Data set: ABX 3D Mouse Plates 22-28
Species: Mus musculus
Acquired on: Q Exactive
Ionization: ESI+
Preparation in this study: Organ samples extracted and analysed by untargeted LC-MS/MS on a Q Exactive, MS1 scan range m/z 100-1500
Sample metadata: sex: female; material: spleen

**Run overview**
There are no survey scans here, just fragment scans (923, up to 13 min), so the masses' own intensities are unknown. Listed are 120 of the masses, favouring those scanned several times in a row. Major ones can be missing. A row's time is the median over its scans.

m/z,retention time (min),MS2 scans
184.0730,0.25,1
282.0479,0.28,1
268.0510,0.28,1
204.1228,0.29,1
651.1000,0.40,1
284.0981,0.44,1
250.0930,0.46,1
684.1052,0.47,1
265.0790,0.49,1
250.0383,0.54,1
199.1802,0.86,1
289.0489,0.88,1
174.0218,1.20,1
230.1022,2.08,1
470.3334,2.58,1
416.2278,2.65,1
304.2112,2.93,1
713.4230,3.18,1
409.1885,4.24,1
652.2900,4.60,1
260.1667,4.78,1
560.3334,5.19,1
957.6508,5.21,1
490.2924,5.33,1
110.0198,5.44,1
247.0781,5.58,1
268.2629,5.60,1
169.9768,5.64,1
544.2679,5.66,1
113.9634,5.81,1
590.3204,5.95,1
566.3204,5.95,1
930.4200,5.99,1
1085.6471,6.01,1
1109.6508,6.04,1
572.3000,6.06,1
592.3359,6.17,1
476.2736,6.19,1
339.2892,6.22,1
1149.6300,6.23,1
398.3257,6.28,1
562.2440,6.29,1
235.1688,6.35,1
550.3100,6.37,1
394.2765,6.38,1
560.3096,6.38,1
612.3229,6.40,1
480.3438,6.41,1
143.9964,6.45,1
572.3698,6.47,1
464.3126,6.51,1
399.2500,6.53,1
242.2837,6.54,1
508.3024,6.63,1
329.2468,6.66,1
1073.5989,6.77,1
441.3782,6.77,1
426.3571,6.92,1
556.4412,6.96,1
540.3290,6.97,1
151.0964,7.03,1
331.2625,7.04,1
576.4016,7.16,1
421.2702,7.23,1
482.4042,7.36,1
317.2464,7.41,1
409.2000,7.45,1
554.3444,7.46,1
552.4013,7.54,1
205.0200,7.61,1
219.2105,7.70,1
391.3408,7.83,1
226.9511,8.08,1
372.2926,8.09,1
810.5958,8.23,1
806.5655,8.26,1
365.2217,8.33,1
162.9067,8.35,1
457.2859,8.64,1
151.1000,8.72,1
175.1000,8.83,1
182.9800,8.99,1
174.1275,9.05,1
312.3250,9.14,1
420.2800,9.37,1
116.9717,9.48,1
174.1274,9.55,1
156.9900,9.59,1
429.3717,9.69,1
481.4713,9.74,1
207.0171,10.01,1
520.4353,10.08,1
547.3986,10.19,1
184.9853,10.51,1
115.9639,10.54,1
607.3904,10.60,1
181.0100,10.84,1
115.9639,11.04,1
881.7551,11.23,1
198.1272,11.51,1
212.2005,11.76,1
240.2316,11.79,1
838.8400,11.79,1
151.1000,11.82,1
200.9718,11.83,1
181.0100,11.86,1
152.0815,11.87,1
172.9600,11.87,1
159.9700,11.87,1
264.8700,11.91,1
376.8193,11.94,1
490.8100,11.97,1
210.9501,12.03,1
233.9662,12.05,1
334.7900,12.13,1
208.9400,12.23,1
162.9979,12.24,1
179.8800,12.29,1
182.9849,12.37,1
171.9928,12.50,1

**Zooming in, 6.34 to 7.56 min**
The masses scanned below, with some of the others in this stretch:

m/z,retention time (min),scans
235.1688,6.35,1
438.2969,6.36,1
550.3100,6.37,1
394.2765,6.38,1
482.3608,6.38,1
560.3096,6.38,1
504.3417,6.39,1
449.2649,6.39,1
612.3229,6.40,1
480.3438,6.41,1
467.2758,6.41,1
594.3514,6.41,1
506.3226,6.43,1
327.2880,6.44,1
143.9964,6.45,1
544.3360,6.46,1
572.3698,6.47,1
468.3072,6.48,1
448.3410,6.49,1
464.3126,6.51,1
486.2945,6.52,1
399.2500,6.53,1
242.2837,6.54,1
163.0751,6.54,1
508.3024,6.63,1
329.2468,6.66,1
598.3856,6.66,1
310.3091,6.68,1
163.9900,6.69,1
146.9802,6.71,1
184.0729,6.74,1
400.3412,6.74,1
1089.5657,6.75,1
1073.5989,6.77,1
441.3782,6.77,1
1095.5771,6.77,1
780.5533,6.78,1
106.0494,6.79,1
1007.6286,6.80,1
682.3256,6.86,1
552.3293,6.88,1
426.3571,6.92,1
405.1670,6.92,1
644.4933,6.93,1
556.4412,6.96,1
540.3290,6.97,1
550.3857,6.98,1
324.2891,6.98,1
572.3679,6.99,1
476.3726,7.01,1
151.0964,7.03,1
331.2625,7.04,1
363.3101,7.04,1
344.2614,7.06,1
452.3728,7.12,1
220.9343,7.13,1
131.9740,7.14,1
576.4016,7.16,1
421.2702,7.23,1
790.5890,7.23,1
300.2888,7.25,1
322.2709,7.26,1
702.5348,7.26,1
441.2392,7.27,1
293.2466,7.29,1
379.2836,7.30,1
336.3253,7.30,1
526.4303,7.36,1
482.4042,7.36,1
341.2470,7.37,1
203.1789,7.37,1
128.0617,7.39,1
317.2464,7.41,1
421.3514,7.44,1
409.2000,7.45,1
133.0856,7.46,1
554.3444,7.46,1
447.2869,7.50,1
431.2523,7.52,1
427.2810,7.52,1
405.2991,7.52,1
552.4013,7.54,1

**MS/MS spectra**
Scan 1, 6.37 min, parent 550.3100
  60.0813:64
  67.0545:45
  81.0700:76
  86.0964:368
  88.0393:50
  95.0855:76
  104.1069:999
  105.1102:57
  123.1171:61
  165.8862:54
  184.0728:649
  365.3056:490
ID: Probably LPS 20:2, C26H48NO9P, as [M+H]+.

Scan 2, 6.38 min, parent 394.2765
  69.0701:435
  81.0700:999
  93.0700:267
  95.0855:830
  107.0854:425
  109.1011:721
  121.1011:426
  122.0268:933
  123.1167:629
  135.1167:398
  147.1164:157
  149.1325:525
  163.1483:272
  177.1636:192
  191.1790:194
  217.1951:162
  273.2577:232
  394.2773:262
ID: Assigned ions: 122.0268 C3H8NO2S+, 95.0855 C7H11+, 81.0700 C6H9+. [M+H]+ of C23H39NO2S; best candidate, uncertain: S-geranylgeranyl-cysteine, CC(C)=CCCC(C)=CCCC(C)=CCCC(C)=CCSCC(N)C(=O)O.
Possible structures for C23H39NO2S [M+H]+ (probability): 0.59 S-geranylgeranyl-cysteine, CC(C)=CCCC(C)=CCCC(C)=CCCC(C)=CCSCC(N)C(=O)O; 0.06 CC(C)=CCCC(C)=CCC(C=C(C)CCC=C(C)C)SCC(N)C(=O)O; 0.05 CC(C)=CCCC(C)=CCCC(C)=CCCC(C)=CCNC(CS)C(=O)O; 0.03 CC(C)=CCCC(C)=CCCC(C)=CCCC(C)=CCOC(=O)C(N)CS; 0.27 none of these

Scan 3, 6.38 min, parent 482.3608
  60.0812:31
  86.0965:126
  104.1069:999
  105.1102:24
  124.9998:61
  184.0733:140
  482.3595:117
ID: Marker ions: 184.0733 phosphocholine head group, 104.1069 choline. C24H52NO6P, seen as [M+H]+: LPC O-16:0.

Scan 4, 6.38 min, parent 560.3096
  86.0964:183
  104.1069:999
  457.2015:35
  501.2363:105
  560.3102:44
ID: Neutral losses: C3H9N to 501.2363. Assigned ions: 501.2363 C23H43KO7P+, 104.1069 C5H14NO+, 86.0964 C5H12N+. Probably LPC 18:1, C26H52NO7P, as [M+K]+.

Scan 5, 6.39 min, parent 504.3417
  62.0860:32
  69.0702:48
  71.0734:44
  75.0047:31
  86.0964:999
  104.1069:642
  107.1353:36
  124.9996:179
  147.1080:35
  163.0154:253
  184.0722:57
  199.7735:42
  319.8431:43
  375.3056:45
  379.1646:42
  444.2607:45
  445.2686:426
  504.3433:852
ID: Appears at about the same time as scan 3, and together they fit one molecule, C24H52NO6P, as [M+H]+ there and [M+Na]+ here. Neutral losses: C3H9N to 445.2686. Assigned ions: 445.2686 C21H43NaO6P+, 104.1069 C5H14NO+, 86.0964 C5H12N+. Tentatively the lipid LPC O-16:0 (C24H52NO6P, [M+Na]+).

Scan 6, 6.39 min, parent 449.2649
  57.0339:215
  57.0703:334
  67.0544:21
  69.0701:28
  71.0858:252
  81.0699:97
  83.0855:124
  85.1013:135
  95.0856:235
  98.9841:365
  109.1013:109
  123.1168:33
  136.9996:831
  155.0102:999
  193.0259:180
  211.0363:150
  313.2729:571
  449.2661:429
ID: Ion formula probably C22H42O7P+. This ion alone may not settle the call.

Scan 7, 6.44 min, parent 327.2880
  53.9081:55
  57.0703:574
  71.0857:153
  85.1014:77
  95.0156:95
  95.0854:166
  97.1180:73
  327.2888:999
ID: Formula candidates: C20H39O3+, score 0.64. Assuming C20H39O3+: assigned product ions: 95.0854 C7H11+, 57.0703 C4H9+.

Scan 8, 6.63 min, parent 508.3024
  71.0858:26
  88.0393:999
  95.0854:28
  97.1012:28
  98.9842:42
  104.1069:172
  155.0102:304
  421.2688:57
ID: Ion formula probably C24H47NO8P+.

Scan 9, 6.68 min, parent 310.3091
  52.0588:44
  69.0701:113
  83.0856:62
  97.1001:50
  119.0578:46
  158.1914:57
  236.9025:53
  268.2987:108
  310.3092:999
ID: Neutral losses: C2H2O to 268.2987. Assigned ions: 268.2987 C18H38N+, 83.0856 C6H11+, 69.0701 C5H9+. Ion formula probably C20H40NO+.

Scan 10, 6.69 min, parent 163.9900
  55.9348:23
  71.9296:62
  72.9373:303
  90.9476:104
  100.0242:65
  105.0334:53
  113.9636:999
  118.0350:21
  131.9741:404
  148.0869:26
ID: Reads as inorganic or metal-containing ion.

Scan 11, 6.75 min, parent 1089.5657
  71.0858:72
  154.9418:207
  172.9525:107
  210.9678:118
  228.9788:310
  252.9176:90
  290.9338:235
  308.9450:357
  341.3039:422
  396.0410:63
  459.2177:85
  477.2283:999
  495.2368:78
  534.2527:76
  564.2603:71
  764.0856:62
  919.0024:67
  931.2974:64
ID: Fragments with one fitting formula: 71.0858 C5H11+.

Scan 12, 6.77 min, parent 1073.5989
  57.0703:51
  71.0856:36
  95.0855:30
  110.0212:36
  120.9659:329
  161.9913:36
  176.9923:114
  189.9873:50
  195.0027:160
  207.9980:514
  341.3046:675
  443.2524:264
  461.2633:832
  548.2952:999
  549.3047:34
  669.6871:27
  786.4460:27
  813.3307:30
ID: Fragments: 207.9980 C3H8NNaO6P+, 189.9873 C3H6NNaO5P+, 176.9923 C3H7NaO5P+, 57.0703 C4H9+. Composition C48H96N2NaO18P2+; not identified further. Likely class: Glycerophospholipids.

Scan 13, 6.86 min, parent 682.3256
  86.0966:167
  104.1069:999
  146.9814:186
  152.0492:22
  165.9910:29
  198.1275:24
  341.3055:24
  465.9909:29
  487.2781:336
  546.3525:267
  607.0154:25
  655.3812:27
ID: Fragments with one fitting formula: 104.1069 C5H14NO+, 86.0966 C5H12N+. Commonly read as 104.1069 (choline), 86.0966 (leucine or isoleucine immonium), though other structures fit.

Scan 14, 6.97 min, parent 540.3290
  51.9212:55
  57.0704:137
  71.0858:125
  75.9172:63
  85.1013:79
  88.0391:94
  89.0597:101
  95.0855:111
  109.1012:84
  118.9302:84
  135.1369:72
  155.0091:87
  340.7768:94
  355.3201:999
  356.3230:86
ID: Fragments: 355.3201 C22H43O3+, 95.0855 C7H11+, 89.0597 C4H9O2+, 88.0391 C3H6NO2+, 71.0858 C5H11+, 57.0704 C4H9+. Composition C25H51NO9P+; not identified further. Likely class: Glycerophospholipids.

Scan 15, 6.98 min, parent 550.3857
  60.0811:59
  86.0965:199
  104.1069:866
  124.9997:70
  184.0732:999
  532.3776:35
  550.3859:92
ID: Assigned product ions: 184.0732 C5H15NO4P+, 124.9997 C2H6O4P+, 104.1069 C5H14NO+, 86.0965 C5H12N+. LPC 20:1, C28H56NO7P, [M+H]+; lysophosphatidylcholine by its class-specific fragments.

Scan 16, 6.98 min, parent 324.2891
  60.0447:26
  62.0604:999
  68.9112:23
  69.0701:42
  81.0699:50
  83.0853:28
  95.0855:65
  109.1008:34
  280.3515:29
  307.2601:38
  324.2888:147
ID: Assigned product ions: 95.0855 C7H11+, 81.0699 C6H9+, 69.0701 C5H9+, 62.0604 C2H8NO+. Lipid NAE 18:2 (C20H37NO2, [M+H]+); chains and positions are not fixed.

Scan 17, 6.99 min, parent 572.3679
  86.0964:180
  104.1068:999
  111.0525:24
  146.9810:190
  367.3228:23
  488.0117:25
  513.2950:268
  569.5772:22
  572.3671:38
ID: Appears at about the same time as scan 15, and the two masses fit one molecule, C28H56NO7P, as [M+H]+ there and [M+Na]+ here. So this ion is probably C28H56NNaO7P+.

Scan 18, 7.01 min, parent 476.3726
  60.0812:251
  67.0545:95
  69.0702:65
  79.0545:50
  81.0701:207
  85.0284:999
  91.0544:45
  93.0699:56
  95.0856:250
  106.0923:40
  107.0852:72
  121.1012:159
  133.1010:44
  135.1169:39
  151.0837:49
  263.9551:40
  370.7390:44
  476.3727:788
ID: Fragment formulas: 121.1012 C9H13+, 95.0856 C7H11+, 85.0284 C4H5O2+, 81.0701 C6H9+, 67.0545 C5H7+, 60.0812 C3H10N+. Composition C29H50NO4+; not identified further.

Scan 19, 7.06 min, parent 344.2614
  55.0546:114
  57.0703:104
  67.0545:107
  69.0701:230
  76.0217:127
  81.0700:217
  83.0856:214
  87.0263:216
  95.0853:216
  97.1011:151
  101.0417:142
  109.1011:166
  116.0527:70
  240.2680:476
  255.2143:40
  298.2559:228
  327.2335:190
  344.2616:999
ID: Neutral losses: CH2O2 to 298.2559. Fragments: 298.2559 C18H36NS+, 240.2680 C16H34N+, 95.0853 C7H11+, 87.0263 C4H7S+, 81.0700 C6H9+, 69.0701 C5H9+. Likely formula C19H37NO2S ([M+H]+, ion C19H38NO2S+).
Possible structures for C19H37NO2S [M+H]+ (probability): 0.22 CCCCCCCCCCCCCCCC1NC(C(=O)O)CS1 (in silico); 0.78 none of these

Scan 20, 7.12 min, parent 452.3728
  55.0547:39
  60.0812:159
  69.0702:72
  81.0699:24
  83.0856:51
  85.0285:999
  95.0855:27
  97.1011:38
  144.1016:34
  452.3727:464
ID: Composition C27H50NO4+; not identified further. Likely class: Fatty Acyls.

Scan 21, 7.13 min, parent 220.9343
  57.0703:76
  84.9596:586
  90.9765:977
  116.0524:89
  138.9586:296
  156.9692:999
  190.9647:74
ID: Reads as inorganic or metal-containing ion.

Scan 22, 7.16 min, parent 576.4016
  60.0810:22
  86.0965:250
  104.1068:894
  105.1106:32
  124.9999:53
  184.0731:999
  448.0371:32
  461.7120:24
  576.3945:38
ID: Peaks explained: 184.0731 C5H15NO4P+, 124.9999 C2H6O4P+, 104.1068 C5H14NO+, 86.0965 C5H12N+. Fragments are those of a lysophosphatidylcholine. Mass fits LPC 22:2, C30H58NO7P, as [M+H]+.

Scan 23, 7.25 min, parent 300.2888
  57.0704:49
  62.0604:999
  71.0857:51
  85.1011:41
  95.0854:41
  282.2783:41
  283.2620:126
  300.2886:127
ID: The precursor loses H3N (ammonia) to 283.2620. Putatively Palmitoylethanolamide (C18H37NO2, [M+H]+): CCCCCCCCCCCCCCCC(=O)NCCO Chain, branch and double-bond positions are not determined.

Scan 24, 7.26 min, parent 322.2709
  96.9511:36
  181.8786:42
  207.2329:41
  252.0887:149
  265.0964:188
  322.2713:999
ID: Comes out with scan 23, and the two masses fit one molecule, C18H37NO2, as [M+H]+ there and [M+Na]+ here. That would make the ion C18H37NNaO2+.

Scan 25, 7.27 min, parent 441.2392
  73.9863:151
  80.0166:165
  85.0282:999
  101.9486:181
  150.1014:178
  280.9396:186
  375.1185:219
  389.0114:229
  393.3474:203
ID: Ion formula probably C25H38KO4+. This ion alone may not settle the call.

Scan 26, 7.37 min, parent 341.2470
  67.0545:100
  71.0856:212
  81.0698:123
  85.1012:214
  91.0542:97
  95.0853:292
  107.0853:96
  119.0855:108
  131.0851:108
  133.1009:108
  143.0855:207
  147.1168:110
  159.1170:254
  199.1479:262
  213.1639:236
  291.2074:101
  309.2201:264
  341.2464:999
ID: Fragment formulas: 309.2201 C22H29O+, 95.0853 C7H11+. Composition C23H33O2+; not identified further.

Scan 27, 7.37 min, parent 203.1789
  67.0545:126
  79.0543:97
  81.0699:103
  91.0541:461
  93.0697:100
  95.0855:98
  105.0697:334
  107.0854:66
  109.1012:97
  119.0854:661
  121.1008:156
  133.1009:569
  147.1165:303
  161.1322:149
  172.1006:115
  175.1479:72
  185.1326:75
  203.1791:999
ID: Fragment formulas: 133.1009 C10H13+, 119.0854 C9H11+. Composition C15H23+; not identified further.

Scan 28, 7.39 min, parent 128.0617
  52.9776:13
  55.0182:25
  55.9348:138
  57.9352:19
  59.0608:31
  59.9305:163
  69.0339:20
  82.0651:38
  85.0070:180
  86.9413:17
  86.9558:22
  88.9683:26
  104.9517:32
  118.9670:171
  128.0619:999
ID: Reads as inorganic or metal-containing ion.

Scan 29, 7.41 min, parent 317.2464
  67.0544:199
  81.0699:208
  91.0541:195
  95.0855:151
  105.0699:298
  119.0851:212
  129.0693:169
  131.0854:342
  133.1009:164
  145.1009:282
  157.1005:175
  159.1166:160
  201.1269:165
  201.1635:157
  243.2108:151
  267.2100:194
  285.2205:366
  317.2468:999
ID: Composition C21H33O2+; not identified further.

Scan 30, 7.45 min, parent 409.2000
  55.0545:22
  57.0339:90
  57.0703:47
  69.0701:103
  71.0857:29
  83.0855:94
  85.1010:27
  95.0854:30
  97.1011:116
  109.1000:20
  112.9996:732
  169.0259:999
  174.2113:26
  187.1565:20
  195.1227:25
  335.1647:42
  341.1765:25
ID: Fragments with one fitting formula: 97.1011 C7H13+, 83.0855 C6H11+, 69.0701 C5H9+, 57.0339 C3H5O+.

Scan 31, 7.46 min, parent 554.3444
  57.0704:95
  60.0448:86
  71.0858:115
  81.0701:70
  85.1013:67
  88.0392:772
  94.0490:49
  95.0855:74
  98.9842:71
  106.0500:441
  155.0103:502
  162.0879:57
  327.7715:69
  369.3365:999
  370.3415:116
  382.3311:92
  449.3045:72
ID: Assigned product ions: 369.3365 C23H45O3+, 155.0103 C3H8O5P+, 88.0392 C3H6NO2+. Lipid LPS 20:0 (C26H52NO9P, [M+H]+); chains and positions are not fixed.

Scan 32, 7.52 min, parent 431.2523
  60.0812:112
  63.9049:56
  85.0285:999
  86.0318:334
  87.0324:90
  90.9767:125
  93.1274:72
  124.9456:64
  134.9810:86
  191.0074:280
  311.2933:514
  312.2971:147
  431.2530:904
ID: Likely formula C20H41O6P ([M+Na]+, ion C20H41NaO6P+). A better scan would help confirm this.
Possible structures for C20H41O6P [M+Na]+ (probability): 0.10 CCCCCCCCCCCCCCCC1OCC(COP(=O)(O)OC)O1 (in silico); 0.90 none of these

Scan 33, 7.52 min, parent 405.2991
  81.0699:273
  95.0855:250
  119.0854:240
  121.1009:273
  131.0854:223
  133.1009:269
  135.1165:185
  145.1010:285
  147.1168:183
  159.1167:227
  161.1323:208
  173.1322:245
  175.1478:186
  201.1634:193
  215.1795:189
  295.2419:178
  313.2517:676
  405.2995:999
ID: Composition C25H41O4+; not identified further.

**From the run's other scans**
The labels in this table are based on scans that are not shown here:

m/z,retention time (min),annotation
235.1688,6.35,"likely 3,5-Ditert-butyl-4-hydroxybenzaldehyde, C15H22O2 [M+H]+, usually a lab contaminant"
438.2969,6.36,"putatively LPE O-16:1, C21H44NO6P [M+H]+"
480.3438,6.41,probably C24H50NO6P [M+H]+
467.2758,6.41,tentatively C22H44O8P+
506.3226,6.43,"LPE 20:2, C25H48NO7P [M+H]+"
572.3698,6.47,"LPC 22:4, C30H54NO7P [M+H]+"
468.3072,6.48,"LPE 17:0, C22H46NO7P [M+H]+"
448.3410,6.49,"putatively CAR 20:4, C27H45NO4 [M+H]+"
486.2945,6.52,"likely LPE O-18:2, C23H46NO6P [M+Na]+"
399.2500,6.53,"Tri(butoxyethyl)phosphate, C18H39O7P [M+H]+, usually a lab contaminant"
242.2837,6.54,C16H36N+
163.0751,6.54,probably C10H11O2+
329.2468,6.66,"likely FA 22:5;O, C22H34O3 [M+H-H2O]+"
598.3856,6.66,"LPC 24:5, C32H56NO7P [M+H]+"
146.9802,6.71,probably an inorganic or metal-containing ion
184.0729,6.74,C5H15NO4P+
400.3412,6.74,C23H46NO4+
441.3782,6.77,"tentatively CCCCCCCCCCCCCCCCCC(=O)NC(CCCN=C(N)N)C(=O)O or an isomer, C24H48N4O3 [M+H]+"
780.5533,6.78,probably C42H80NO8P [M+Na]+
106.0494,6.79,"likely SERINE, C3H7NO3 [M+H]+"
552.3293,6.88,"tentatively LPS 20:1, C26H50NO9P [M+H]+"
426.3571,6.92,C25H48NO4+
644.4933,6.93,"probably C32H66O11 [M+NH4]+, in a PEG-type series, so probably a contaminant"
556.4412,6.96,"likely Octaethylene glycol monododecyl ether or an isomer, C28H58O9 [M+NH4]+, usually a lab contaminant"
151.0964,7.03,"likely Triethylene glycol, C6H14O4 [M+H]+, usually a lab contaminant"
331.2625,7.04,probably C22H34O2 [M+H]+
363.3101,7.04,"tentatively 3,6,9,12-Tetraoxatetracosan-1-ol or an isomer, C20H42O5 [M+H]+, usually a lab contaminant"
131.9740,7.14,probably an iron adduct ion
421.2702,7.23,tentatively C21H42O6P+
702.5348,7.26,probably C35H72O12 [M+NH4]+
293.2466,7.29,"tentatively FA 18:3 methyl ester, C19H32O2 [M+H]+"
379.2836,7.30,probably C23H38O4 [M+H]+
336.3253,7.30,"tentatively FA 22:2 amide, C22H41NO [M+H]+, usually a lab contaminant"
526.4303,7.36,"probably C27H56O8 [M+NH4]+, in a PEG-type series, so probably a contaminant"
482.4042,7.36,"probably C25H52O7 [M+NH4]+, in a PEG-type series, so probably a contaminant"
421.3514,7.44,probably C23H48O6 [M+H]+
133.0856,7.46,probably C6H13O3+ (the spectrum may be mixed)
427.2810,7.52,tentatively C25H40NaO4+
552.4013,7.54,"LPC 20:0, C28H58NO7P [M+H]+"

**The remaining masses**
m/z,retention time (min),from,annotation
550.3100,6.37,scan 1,"likely LPS 20:2, C26H48NO9P [M+H]+"
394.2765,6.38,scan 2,"tentatively S-geranylgeranyl-cysteine, C23H39NO2S [M+H]+"
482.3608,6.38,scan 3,"putatively LPC O-16:0, C24H52NO6P [M+H]+"
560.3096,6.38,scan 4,"likely LPC 18:1, C26H52NO7P [M+K]+"
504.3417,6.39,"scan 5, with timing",probably [M+Na]+ of the molecule that gives 482.3608 (putatively LPC O-16:0)
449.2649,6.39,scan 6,tentatively C22H42O7P+
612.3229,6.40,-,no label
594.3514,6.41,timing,probably [M+Na]+ of the molecule that gives 572.3698 (LPC 22:4)
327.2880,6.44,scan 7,no label
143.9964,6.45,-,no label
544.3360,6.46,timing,probably [M+Na]+ of the molecule that gives 560.3096 (likely LPC 18:1)
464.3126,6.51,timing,probably [M+H]+ of the molecule that gives 486.2945 (likely LPE O-18:2)
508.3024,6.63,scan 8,tentatively C24H47NO8P+
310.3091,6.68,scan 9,tentatively C20H40NO+
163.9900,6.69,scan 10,probably an inorganic or metal-containing ion
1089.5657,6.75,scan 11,no label
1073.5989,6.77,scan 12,C48H96N2NaO18P2+
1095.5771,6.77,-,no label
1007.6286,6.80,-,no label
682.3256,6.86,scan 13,no label
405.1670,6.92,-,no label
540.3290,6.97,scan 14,C25H51NO9P+
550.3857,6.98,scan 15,"LPC 20:1, C28H56NO7P [M+H]+"
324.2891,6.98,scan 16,"NAE 18:2, C20H37NO2 [M+H]+"
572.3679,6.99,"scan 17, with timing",probably [M+Na]+ of the molecule that gives 550.3857 (LPC 20:1)
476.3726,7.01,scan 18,C29H50NO4+
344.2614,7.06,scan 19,probably C19H37NO2S [M+H]+
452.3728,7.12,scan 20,C27H50NO4+
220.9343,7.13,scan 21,probably an inorganic or metal-containing ion
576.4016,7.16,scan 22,"LPC 22:2, C30H58NO7P [M+H]+"
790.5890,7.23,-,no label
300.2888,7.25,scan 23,"putatively Palmitoylethanolamide or an isomer, C18H37NO2 [M+H]+"
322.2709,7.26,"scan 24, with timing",probably [M+Na]+ of the molecule that gives 300.2888 (putatively Palmitoylethanolamide or an isomer)
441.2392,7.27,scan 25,tentatively C25H38KO4+
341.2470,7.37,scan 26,C23H33O2+
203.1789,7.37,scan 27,C15H23+
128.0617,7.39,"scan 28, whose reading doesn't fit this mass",no label
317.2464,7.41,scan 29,C21H33O2+
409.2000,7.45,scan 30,no label
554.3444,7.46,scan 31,"LPS 20:0, C26H52NO9P [M+H]+"
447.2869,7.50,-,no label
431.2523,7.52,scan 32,probably C20H41O6P [M+Na]+
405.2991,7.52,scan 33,C25H41O4+

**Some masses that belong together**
- At 6.38 min, 2 masses probably come from one molecule, putatively LPC O-16:0 (C24H52NO6P): 482.3608 [M+H]+ and 504.3417 [M+Na]+.
- At 6.38 min, 2 masses probably come from one molecule, likely LPC 18:1 (C26H52NO7P): 560.3096 [M+K]+ and 544.3360 [M+Na]+.
- At 6.47 min, 2 masses probably come from one molecule, LPC 22:4 (C30H54NO7P): 572.3698 [M+H]+ and 594.3514 [M+Na]+.
- At 6.52 min, 2 masses probably come from one molecule, likely LPE O-18:2 (C23H46NO6P): 486.2945 [M+Na]+ and 464.3126 [M+H]+.
- At 6.98 min, 2 masses probably come from one molecule, LPC 20:1 (C28H56NO7P): 550.3857 [M+H]+ and 572.3679 [M+Na]+.
- At 7.25 min, 2 masses probably come from one molecule, putatively Palmitoylethanolamide or an isomer (C18H37NO2): 300.2888 [M+H]+ and 322.2709 [M+Na]+.